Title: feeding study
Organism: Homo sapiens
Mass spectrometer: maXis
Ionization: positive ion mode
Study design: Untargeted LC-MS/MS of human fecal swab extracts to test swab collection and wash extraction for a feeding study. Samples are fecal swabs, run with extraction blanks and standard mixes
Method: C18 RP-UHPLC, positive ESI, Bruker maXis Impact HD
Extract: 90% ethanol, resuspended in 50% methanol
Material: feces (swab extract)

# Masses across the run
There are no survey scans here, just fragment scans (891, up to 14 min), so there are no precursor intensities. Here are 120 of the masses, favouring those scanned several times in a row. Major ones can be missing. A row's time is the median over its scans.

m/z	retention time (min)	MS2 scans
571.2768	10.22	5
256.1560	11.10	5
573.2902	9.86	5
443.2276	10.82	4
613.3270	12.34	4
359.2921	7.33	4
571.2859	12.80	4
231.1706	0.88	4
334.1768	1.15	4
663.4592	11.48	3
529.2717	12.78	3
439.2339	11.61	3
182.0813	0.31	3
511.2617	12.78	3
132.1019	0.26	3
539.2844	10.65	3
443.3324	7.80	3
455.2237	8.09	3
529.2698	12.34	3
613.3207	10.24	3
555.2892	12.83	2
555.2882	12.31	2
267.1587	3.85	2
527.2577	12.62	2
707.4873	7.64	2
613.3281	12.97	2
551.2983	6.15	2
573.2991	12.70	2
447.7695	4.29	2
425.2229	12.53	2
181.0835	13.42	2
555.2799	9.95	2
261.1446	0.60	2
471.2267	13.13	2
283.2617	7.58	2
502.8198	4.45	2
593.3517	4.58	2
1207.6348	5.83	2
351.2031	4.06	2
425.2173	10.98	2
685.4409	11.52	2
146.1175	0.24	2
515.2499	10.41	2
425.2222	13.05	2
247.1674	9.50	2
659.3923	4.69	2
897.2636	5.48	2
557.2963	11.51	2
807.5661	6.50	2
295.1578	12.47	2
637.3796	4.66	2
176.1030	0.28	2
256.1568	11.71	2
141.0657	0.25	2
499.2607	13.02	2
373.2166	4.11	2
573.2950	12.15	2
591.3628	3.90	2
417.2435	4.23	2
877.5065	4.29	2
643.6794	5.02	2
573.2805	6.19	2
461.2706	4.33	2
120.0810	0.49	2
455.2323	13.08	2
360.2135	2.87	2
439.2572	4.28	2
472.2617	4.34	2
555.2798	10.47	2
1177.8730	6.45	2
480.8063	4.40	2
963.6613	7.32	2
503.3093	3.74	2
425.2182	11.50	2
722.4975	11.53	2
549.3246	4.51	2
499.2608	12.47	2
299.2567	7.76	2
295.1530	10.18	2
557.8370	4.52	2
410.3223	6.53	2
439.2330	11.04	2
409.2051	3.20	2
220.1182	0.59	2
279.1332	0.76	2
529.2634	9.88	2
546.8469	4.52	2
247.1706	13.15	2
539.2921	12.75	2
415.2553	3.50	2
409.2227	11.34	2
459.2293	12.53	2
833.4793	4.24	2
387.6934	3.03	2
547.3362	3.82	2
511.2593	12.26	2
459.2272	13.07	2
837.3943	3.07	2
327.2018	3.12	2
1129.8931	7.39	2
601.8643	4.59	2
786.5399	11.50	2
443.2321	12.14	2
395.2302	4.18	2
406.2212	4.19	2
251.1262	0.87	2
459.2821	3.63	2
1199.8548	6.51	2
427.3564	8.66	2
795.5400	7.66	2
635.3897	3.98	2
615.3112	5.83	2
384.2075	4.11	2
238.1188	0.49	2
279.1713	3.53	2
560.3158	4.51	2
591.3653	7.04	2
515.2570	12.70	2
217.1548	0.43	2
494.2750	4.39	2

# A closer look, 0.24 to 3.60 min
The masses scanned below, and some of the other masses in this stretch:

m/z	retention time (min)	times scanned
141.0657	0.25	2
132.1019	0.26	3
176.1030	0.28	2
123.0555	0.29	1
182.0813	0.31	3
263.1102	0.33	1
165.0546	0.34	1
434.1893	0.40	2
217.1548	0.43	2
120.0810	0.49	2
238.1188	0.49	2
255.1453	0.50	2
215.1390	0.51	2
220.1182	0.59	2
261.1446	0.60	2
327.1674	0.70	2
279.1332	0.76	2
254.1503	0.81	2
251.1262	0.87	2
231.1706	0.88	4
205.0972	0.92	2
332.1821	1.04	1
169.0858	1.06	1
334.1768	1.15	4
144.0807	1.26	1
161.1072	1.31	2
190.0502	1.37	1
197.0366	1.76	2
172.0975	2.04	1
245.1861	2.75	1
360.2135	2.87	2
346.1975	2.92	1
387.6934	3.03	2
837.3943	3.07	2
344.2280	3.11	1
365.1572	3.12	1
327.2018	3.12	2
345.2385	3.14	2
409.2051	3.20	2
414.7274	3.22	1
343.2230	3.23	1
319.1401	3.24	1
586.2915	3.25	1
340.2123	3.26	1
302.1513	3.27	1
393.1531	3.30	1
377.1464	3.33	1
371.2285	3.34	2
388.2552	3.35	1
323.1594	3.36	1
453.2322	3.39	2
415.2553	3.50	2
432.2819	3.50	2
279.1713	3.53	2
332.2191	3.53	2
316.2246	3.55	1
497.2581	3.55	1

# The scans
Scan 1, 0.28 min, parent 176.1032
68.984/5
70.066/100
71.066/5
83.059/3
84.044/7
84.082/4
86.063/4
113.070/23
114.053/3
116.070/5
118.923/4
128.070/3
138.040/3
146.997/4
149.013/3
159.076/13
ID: Tentatively Citrulline, NC(=O)NCCCC(N)C(=O)O (C6H13N3O3, [M+H]+). Confidence 0.61. Class: Carboxylic acids and derivatives.
Candidates for C6H13N3O3 [M+H]+, with the chance of each: Citrulline, NC(=O)NCCCC(N)C(=O)O, p=0.61 | none of these, p=0.39
Peak formulas, by exact mass: 70.066 C4H8N+ | 84.044 C4H6NO+ | 113.070 C5H9N2O+ | 116.070 C5H10NO2+ | 159.076 C6H11N2O3+

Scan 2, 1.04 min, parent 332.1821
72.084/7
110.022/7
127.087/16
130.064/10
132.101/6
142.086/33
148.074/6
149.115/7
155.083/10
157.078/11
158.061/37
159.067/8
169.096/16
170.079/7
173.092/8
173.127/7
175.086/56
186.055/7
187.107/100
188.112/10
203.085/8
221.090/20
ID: Ion formula probably C14H26N3O6+. This scan alone may not settle the call. Confidence 0.71.
Peak formulas, by exact mass: 110.022 C5H4NO2+ | 127.087 C6H11N2O+ | 130.064 C9H8N+ | 132.101 C6H14NO2+ | 142.086 C7H12NO2+ | 148.074 C9H10NO+ | 155.083 C7H11N2O2+ | 158.061 C10H8NO+ | 169.096 C8H13N2O2+ | 170.079 C3H12N3O5+ | 173.092 C7H13N2O3+ | 173.127 C8H17N2O2+ | 175.086 C10H11N2O+ | 186.055 C11H8NO2+ | 187.107 C8H15N2O3+

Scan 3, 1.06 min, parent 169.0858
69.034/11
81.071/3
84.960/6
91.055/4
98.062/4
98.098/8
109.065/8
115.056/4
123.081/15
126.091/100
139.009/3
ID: Likely formula C9H12O3 ([M+H]+, ion C9H13O3+). Some main peaks are unassigned, so the spectrum may be mixed.

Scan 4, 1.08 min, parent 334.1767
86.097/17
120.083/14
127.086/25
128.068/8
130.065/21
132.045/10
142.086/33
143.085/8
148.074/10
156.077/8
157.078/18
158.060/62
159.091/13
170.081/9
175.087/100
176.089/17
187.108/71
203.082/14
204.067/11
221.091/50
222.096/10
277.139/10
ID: Likely formula C17H23N3O4 ([M+H]+, ion C17H24N3O4+). Confidence 0.74. Class: Carboxylic acids and derivatives.
Candidates for C17H23N3O4 [M+H]+, with the chance of each: CC(C)CC(NC(=O)C(N)CC1C(=O)Nc2ccccc21)C(=O)O, p=0.11 | CC(C)CC(N)C(=O)NC(CC1C(=O)Nc2ccccc21)C(=O)O (in silico), p=0.04 | none of these, p=0.85
Peak formulas, by exact mass: 86.097 C5H12N+ | 127.086 C6H11N2O+ | 130.065 C9H8N+ | 132.045 C8H6NO+ | 142.086 C7H12NO2+ | 143.085 C11H11+ | 148.074 C9H10NO+ | 156.077 C6H10N3O2+ | 157.078 C10H9N2+ | 158.060 C10H8NO+ | 159.091 C10H11N2+ | 170.081 C8H12NO3+ | 175.087 C10H11N2O+ | 187.108 C8H15N2O3+ | 203.082 C11H11N2O2+ | 204.067 C11H10NO3+ | 221.091 C11H13N2O3+

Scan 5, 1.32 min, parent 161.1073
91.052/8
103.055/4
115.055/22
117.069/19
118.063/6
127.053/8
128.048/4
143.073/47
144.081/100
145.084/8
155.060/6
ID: Likely Tryptamine, NCCc1c[nH]c2ccccc12 (C10H12N2, [M+H]+). Confidence 0.83.
Candidates for C10H12N2 [M+H]+, with the chance of each: Tryptamine, NCCc1c[nH]c2ccccc12, p=0.83 | none of these, p=0.17
Peak formulas, by exact mass: 91.052 C7H7+ | 115.055 C9H7+ | 117.069 C9H9+ | 118.063 C8H8N+ | 144.081 C10H10N+

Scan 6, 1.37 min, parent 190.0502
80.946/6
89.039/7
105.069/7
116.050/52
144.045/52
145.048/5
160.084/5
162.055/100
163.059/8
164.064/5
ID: Likely Kynurenic acid, O=C(O)c1cc(=O)c2ccccc2[nH]1 (C10H7NO3, [M+H]+). Confidence 0.88. Class: Quinolines and derivatives.
Candidates for C10H7NO3 [M+H]+, with the chance of each: Kynurenic acid, O=C(O)c1cc(=O)c2ccccc2[nH]1, p=0.88 | none of these, p=0.12
Peak formulas, by exact mass: 89.039 C7H5+ | 116.050 C8H6N+ | 144.045 C9H6NO+ | 162.055 C9H8NO2+

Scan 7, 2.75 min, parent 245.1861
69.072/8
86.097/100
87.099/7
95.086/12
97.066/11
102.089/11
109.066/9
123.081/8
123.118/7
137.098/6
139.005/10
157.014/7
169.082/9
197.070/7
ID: Likely formula C12H24N2O3 ([M+H]+, ion C12H25N2O3+). Confidence 0.86. Class: Carboxylic acids and derivatives.
Candidates for C12H24N2O3 [M+H]+, with the chance of each: Leucylleucine, CC(C)CC(N)C(=O)NC(CC(C)C)C(=O)O, p=0.09 | H-Leu-Ile-OH, CCC(C)C(NC(=O)C(N)CC(C)C)C(=O)O, p=0.07 | none of these, p=0.84
Peak formulas, by exact mass: 69.072 C5H9+ | 86.097 C5H12N+ | 95.086 C7H11+ | 97.066 C6H9O+ | 102.089 C5H12NO+ | 109.066 C7H9O+ | 123.081 C8H11O+ | 123.118 C9H15+

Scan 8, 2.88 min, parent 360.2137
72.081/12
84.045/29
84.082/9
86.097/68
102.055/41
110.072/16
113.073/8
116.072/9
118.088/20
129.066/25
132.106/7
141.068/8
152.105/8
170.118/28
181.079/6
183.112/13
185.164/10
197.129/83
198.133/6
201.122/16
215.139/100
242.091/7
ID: [M+H]+ of C16H29N3O6; a weak lead is Glu-Ile-Val, CCC(C)C(NC(=O)C(N)CCC(=O)O)C(=O)NC(C(=O)O)C(C)C or something close to it. Confidence 0.51. Class: Polypeptides.
Candidates for C16H29N3O6 [M+H]+, with the chance of each: Glu-Ile-Val, CCC(C)C(NC(=O)C(N)CCC(=O)O)C(=O)NC(C(=O)O)C(C)C, p=0.34 | Glu-Leu-Val, CC(C)CC(NC(=O)C(N)CCC(=O)O)C(=O)NC(C(=O)O)C(C)C, p=0.09 | none of these, p=0.57
Peak formulas, by exact mass: 72.081 C4H10N+ | 84.045 C4H6NO+ | 84.082 C5H10N+ | 86.097 C5H12N+ | 102.055 C4H8NO2+ | 110.072 C5H8N3+ | 116.072 C5H10NO2+ | 129.066 C5H9N2O2+ | 141.068 C6H9N2O2+ | 152.105 C4H14N3O3+ | 170.118 C9H16NO2+ | 183.112 C9H15N2O2+ | 185.164 C10H21N2O+ | 197.129 C10H17N2O2+ | 201.122 C9H17N2O3+ | 215.139 C10H19N2O3+

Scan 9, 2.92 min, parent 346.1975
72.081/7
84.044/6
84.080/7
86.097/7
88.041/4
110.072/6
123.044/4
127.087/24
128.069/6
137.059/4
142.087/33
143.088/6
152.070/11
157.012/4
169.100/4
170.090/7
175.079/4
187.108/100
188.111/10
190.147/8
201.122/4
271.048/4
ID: [M+H]+ of C15H27N3O6; a weak lead is Asp-Val-Leu, CC(C)CC(NC(=O)C(NC(=O)C(N)CC(=O)O)C(C)C)C(=O)O or something close to it. Confidence 0.50. Class: Polypeptides.
Candidates for C15H27N3O6 [M+H]+, with the chance of each: Asp-Val-Leu, CC(C)CC(NC(=O)C(NC(=O)C(N)CC(=O)O)C(C)C)C(=O)O, p=0.17 | Asp-Val-Ile, CCC(C)C(NC(=O)C(NC(=O)C(N)CC(=O)O)C(C)C)C(=O)O, p=0.08 | none of these, p=0.75
Peak formulas, by exact mass: 72.081 C4H10N+ | 84.044 C4H6NO+ | 84.080 C5H10N+ | 86.097 C5H12N+ | 110.072 C5H8N3+ | 123.044 C7H7O2+ | 127.087 C6H11N2O+ | 137.059 C8H9O2+ | 142.087 C7H12NO2+ | 152.070 C8H10NO2+ | 187.108 C8H15N2O3+

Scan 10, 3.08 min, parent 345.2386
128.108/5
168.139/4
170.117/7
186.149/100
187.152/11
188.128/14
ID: Likely formula C17H32N2O5 ([M+H]+, ion C17H33N2O5+). Confidence 0.88. Class: Carboxylic acids and derivatives.
Peak formulas, by exact mass: 128.108 C7H14NO+ | 168.139 C10H18NO+ | 170.117 C9H16NO2+ | 186.149 C10H20NO2+ | 188.128 C9H18NO3+

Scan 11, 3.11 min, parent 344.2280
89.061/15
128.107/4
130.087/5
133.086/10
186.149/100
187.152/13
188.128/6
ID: Ion formula probably C14H34NO8+. Confidence 0.76. Class: Organooxygen compounds.
Peak formulas, by exact mass: 89.061 C4H9O2+ | 133.086 C6H13O3+ | 186.149 C10H20NO2+ | 188.128 C9H18NO3+

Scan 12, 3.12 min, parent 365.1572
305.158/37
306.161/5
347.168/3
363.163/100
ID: Ion formula probably C14H30KO8+. This ion alone may not settle the call. Some main peaks are unassigned, so the spectrum may be mixed.

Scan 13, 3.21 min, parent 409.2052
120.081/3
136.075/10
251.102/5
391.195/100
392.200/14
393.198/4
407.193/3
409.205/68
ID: Likely formula C19H28N4O6 ([M+H]+, ion C19H29N4O6+). This scan alone may not settle the call. Confidence 0.76.
Peak formulas, by exact mass: 136.075 C8H10NO+ | 251.102 C12H15N2O4+ | 391.195 C19H27N4O5+ | 409.205 C19H29N4O6+ (precursor)

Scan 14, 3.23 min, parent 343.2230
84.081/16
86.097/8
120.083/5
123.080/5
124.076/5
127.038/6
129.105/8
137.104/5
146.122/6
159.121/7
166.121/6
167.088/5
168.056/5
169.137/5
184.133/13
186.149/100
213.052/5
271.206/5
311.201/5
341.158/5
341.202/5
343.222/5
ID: Ion formula probably C17H31N2O5+. Confidence 0.66.
Peak formulas, by exact mass: 84.081 C5H10N+ | 86.097 C5H12N+ | 123.080 C8H11O+ | 124.076 C7H10NO+ | 127.038 C6H7O3+ | 166.121 C10H16NO+ | 184.133 C10H18NO2+ | 186.149 C10H20NO2+ | 343.222 C17H31N2O5+ (precursor)

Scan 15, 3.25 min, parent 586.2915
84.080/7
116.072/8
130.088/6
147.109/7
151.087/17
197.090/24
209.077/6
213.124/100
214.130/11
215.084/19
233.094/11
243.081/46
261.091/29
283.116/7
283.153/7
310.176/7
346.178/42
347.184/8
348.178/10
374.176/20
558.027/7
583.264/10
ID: Likely formula C26H43N5O8S ([M+H]+, ion C26H44N5O8S+). This scan alone may not settle the call. Confidence 0.83.
Peak formulas, by exact mass: 84.080 C5H10N+ | 116.072 C5H10NO2+ | 130.088 C6H12NO2+ | 151.087 C8H11N2O+ | 209.077 C6H13N2O6+ | 213.124 C10H17N2O3+

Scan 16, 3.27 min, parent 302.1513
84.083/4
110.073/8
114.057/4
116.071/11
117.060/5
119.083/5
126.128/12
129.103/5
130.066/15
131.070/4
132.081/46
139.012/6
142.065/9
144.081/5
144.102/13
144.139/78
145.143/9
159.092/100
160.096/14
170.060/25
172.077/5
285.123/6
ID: [M+H]+ of C16H19N3O3; a weak lead is trp-pro, NC(Cc1c[nH]c2ccccc12)C(=O)N1CCCC1C(=O)O or something close to it. Confidence 0.67. Class: Carboxylic acids and derivatives.
Peak formulas, by exact mass: 116.071 C5H10NO2+ | 119.083 C4H11N2O2+ | 126.128 C8H16N+ | 129.103 C6H13N2O+ | 130.066 C9H8N+ | 132.081 C9H10N+ | 142.065 C10H8N+ | 144.081 C10H10N+ | 144.102 C7H14NO2+ | 159.092 C10H11N2+ | 170.060 C11H8NO+ | 172.077 C11H10NO+ | 285.123 C16H17N2O3+

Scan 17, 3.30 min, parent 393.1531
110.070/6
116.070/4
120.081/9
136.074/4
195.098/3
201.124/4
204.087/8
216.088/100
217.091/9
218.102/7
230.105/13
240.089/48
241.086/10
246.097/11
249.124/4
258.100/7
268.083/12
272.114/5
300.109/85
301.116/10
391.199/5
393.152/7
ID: Tentatively COC(=O)NC(C(=O)OC)C(O)Cc1c(C)nc2n(C)c3nc[nH]c3c(=O)n12 (C16H20N6O6, [M+H]+). Confidence 0.64. Class: Carboxylic acids and derivatives.
Candidates for C16H20N6O6 [M+H]+, with the chance of each: COC(=O)NC(C(=O)OC)C(O)Cc1c(C)nc2n(C)c3nc[nH]c3c(=O)n12, p=0.64 | COC(=O)NC(CC(O)c1c(C)nc2n(C)c3nc[nH]c3c(=O)n12)C(=O)OC (in silico), p=0.03 | none of these, p=0.33
Peak formulas, by exact mass: 110.070 C5H8N3+ | 116.070 C5H10NO2+ | 120.081 C8H10N+ | 230.105 C11H12N5O+ | 300.109 C14H14N5O3+ | 393.152 C16H21N6O6+ (precursor)

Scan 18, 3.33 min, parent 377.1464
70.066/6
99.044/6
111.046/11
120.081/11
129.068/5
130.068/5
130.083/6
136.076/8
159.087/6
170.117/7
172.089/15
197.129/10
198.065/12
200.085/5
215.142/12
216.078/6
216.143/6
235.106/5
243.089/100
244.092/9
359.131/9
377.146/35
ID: Likely Riboflavin, Cc1cc2nc3c(=O)[nH]c(=O)nc-3n(CC(O)C(O)C(O)CO)c2cc1C (C17H20N4O6, [M+H]+). Confidence 0.76.
Candidates for C17H20N4O6 [M+H]+, with the chance of each: Riboflavin, Cc1cc2nc3c(=O)[nH]c(=O)nc-3n(CC(O)C(O)C(O)CO)c2cc1C, p=0.76 | Cc1cc2nc3[nH]c(=O)n(CC(O)C(O)C(O)CO)c(=O)c3nc2cc1C, p=0.06 | Cc1cccc2c1nc1c(=O)n(C)c(=O)nc-1n2CC(O)C(O)C(O)CO, p=0.06 | Cc1cc2nc(-c3nnco3)c(=O)n(CC(O)C(O)C(O)CO)c2cc1C, p=0.05 | none of these, p=0.07
Peak formulas, by exact mass: 70.066 C4H8N+ | 99.044 C5H7O2+ | 111.046 C6H7O2+ | 120.081 C8H10N+ | 129.068 C10H9+ | 136.076 C8H10NO+ | 159.087 C5H11N4O2+ | 170.117 C9H16NO2+ | 197.129 C10H17N2O2+ | 198.065 C11H8N3O+ | 200.085 C4H14N3O6+ | 215.142 C15H19O+ | 243.089 C12H11N4O2+ (*n1c2nc(=O)[nH]c(=O)c-2nc2cc(C)c(C)cc21) | 359.131 C17H19N4O5+ | 377.146 C17H21N4O6+ (precursor)

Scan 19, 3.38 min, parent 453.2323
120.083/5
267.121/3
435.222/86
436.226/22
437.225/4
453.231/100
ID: Ion formula probably C19H34N4NaO7+. This ion alone may not settle the call. Confidence 0.73.
Peak formulas, by exact mass: 435.222 C19H32N4NaO6+ | 453.231 C19H34N4NaO7+ (precursor)

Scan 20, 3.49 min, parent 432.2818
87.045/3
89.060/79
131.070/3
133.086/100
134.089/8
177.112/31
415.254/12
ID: Likely Nonaethylene glycol, OCCOCCOCCOCCOCCOCCOCCOCCOCCO (C18H38O10, [M+NH4]+). Confidence 0.87. Class: Organooxygen compounds.
Candidates for C18H38O10 [M+NH4]+, with the chance of each: Nonaethylene glycol, OCCOCCOCCOCCOCCOCCOCCOCCOCCO, p=0.87 | none of these, p=0.13
Peak formulas, by exact mass: 89.060 C4H9O2+ (*CCOCCO) | 133.086 C6H13O3+ (*CCOCCOCCO) | 177.112 C8H17O4+ (*CCOCCOCCOCCO) | 415.254 C18H39O10+

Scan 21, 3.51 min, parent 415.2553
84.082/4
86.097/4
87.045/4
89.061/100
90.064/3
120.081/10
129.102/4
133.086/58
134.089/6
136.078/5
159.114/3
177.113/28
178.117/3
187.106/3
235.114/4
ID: Elutes with scan 20, and together they fit one molecule, C18H38O10, as [M+NH4]+ there and [M+H]+ here. Likely Nonaethylene glycol, OCCOCCOCCOCCOCCOCCOCCOCCOCCO (C18H38O10, [M+H]+). Confidence 0.89. Class: Organooxygen compounds. This scan alone may not settle the call.
Candidates for C18H38O10 [M+H]+, with the chance of each: Nonaethylene glycol, OCCOCCOCCOCCOCCOCCOCCOCCOCCO, p=0.89 | none of these, p=0.11
Peak formulas, by exact mass: 89.061 C4H9O2+ (*CCOCCO) | 133.086 C6H13O3+ (*CCOCCOCCO) | 177.113 C8H17O4+ (*CCOCCOCCOCCO)

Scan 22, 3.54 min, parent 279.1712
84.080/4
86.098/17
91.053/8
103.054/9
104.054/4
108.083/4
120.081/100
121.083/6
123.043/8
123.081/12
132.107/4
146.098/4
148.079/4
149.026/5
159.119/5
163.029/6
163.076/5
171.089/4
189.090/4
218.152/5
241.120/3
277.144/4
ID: Ion formula probably C15H23N2O3+. This scan alone may not settle the call. Confidence 0.68.
Candidates for C15H22N2O3 [M+H]+, with the chance of each: H-Phe-Leu-OH, CC(C)CC(NC(=O)C(N)Cc1ccccc1)C(=O)O, p=0.13 | Phenylalanylisoleucine, CCC(C)C(NC(=O)C(N)Cc1ccccc1)C(=O)O, p=0.06 | none of these, p=0.81
Peak formulas, by exact mass: 84.080 C5H10N+ | 86.098 C5H12N+ | 91.053 C7H7+ | 103.054 C8H7+ | 120.081 C8H10N+ | 123.043 C7H7O2+ | 123.081 C8H11O+ | 159.119 C12H15+ | 163.076 C10H11O2+ | 189.090 C12H13O2+ | 218.152 C14H20NO+

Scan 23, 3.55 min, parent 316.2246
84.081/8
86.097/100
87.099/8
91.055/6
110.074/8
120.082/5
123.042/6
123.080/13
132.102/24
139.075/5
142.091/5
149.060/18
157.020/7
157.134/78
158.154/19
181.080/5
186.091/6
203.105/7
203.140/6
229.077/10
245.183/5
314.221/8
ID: Likely formula C15H29N3O4 ([M+H]+, ion C15H30N3O4+). This scan alone may not settle the call. Confidence 0.87.
Peak formulas, by exact mass: 84.081 C5H10N+ | 86.097 C5H12N+ | 91.055 C7H7+ | 120.082 C8H10N+ | 123.080 C8H11O+ | 132.102 C6H14NO2+ | 139.075 C8H11O2+ | 149.060 C9H9O2+ | 157.134 C8H17N2O+ | 158.154 C9H20NO+ | 203.140 C9H19N2O3+ | 245.183 C12H25N2O3+

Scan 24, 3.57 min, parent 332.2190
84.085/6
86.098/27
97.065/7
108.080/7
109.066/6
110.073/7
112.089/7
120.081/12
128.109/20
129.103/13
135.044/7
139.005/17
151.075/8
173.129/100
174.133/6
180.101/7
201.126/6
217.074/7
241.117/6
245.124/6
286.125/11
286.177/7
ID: Ion formula probably C15H30N3O5+. This scan alone may not settle the call. Confidence 0.77.
Candidates for C15H29N3O5 [M+H]+, with the chance of each: Ser-Ile-Ile, CCC(C)C(NC(=O)C(NC(=O)C(N)CO)C(C)CC)C(=O)O, p=0.17 | Ser-Leu-Leu, CC(C)CC(NC(=O)C(CC(C)C)NC(=O)C(N)CO)C(=O)O, p=0.06 | Ser-Ile-Leu, CCC(C)C(NC(=O)C(N)CO)C(=O)NC(CC(C)C)C(=O)O, p=0.06 | Thr-Val-Leu, CC(C)CC(NC(=O)C(NC(=O)C(N)C(C)O)C(C)C)C(=O)O, p=0.05 | Thr-Val-Ile, CCC(C)C(NC(=O)C(NC(=O)C(N)C(C)O)C(C)C)C(=O)O, p=0.05 | none of these, p=0.61
Peak formulas, by exact mass: 86.098 C5H12N+ | 97.065 C6H9O+ | 108.080 C7H10N+ | 109.066 C7H9O+ | 120.081 C8H10N+ | 128.109 C7H14NO+ | 129.103 C6H13N2O+ | 135.044 C8H7O2+ | 151.075 C9H11O2+ | 173.129 C8H17N2O2+ | 180.101 C10H14NO2+ | 201.126 C14H17O+ | 286.177 C13H24N3O4+

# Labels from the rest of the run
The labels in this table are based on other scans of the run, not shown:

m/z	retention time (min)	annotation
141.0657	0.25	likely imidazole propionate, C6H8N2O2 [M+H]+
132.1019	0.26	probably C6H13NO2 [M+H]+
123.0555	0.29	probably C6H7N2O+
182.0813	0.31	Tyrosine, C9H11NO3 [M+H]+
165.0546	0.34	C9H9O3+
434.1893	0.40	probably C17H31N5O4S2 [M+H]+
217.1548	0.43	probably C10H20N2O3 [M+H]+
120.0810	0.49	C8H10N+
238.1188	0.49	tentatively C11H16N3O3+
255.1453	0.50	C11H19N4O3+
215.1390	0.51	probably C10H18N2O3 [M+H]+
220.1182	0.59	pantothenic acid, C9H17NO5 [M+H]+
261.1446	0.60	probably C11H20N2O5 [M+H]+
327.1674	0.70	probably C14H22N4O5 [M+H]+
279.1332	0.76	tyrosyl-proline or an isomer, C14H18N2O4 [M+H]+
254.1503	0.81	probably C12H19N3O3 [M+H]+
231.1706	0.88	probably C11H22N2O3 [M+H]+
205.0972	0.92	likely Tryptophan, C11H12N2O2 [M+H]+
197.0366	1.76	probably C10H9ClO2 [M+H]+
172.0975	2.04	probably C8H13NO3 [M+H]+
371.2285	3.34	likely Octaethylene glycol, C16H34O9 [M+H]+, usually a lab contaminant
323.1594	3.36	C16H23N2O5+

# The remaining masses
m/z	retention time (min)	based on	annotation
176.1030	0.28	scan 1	tentatively Citrulline, C6H13N3O3 [M+H]+
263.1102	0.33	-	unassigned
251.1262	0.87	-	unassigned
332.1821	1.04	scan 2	tentatively C14H26N3O6+
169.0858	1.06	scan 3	probably C9H12O3 [M+H]+ (the spectrum may be mixed)
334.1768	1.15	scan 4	probably C17H23N3O4 [M+H]+
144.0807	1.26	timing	probably [M+H-NH3]+ of the molecule that gives 161.1072 (likely Tryptamine)
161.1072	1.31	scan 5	likely Tryptamine, C10H12N2 [M+H]+
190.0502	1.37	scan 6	likely Kynurenic acid, C10H7NO3 [M+H]+
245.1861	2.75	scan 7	probably C12H24N2O3 [M+H]+
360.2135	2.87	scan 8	tentatively Glu-Ile-Val or an isomer, C16H29N3O6 [M+H]+
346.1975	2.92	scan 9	tentatively Asp-Val-Leu or an isomer, C15H27N3O6 [M+H]+
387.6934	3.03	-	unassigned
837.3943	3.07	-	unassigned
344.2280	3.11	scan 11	tentatively C14H34NO8+
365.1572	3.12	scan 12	tentatively C14H30KO8+ (the spectrum may be mixed)
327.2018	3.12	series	likely an ethoxylated polymer, one of a series 44.026 Da apart in neutral mass
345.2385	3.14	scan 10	probably C17H32N2O5 [M+H]+
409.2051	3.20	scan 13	probably C19H28N4O6 [M+H]+
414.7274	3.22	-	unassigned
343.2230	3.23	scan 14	tentatively C17H31N2O5+
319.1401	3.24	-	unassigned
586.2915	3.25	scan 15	probably C26H43N5O8S [M+H]+
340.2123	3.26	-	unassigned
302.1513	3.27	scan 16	tentatively trp-pro or an isomer, C16H19N3O3 [M+H]+
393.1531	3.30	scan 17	tentatively COC(=O)NC(C(=O)OC)C(O)Cc1c(C)nc2n(C)c3nc[nH]c3c(=O)n12, C16H20N6O6 [M+H]+
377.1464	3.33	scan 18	likely Riboflavin, C17H20N4O6 [M+H]+
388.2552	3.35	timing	probably [M+NH4]+ of the molecule that gives 371.2285 (likely Octaethylene glycol), usually a lab contaminant
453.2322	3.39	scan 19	tentatively C19H34N4NaO7+
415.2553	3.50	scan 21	likely Nonaethylene glycol, C18H38O10 [M+H]+, usually a lab contaminant
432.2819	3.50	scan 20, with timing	probably [M+NH4]+ of the molecule that gives 415.2553 (likely Nonaethylene glycol), usually a lab contaminant
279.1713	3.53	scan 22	tentatively C15H23N2O3+
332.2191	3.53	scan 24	tentatively C15H30N3O5+
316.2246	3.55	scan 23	probably C15H29N3O4 [M+H]+
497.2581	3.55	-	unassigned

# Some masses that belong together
- At 1.31 min, 2 masses probably come from one molecule, likely Tryptamine (C10H12N2): 161.1072 [M+H]+ and 144.0807 [M+H-NH3]+.
- At 3.34 min, 2 masses probably come from one molecule, likely Octaethylene glycol (C16H34O9), usually a lab contaminant: 371.2285 [M+H]+ and 388.2552 [M+NH4]+.
- At 3.50 min, 2 masses probably come from one molecule, likely Nonaethylene glycol (C18H38O10), usually a lab contaminant: 415.2553 [M+H]+ and 432.2819 [M+NH4]+.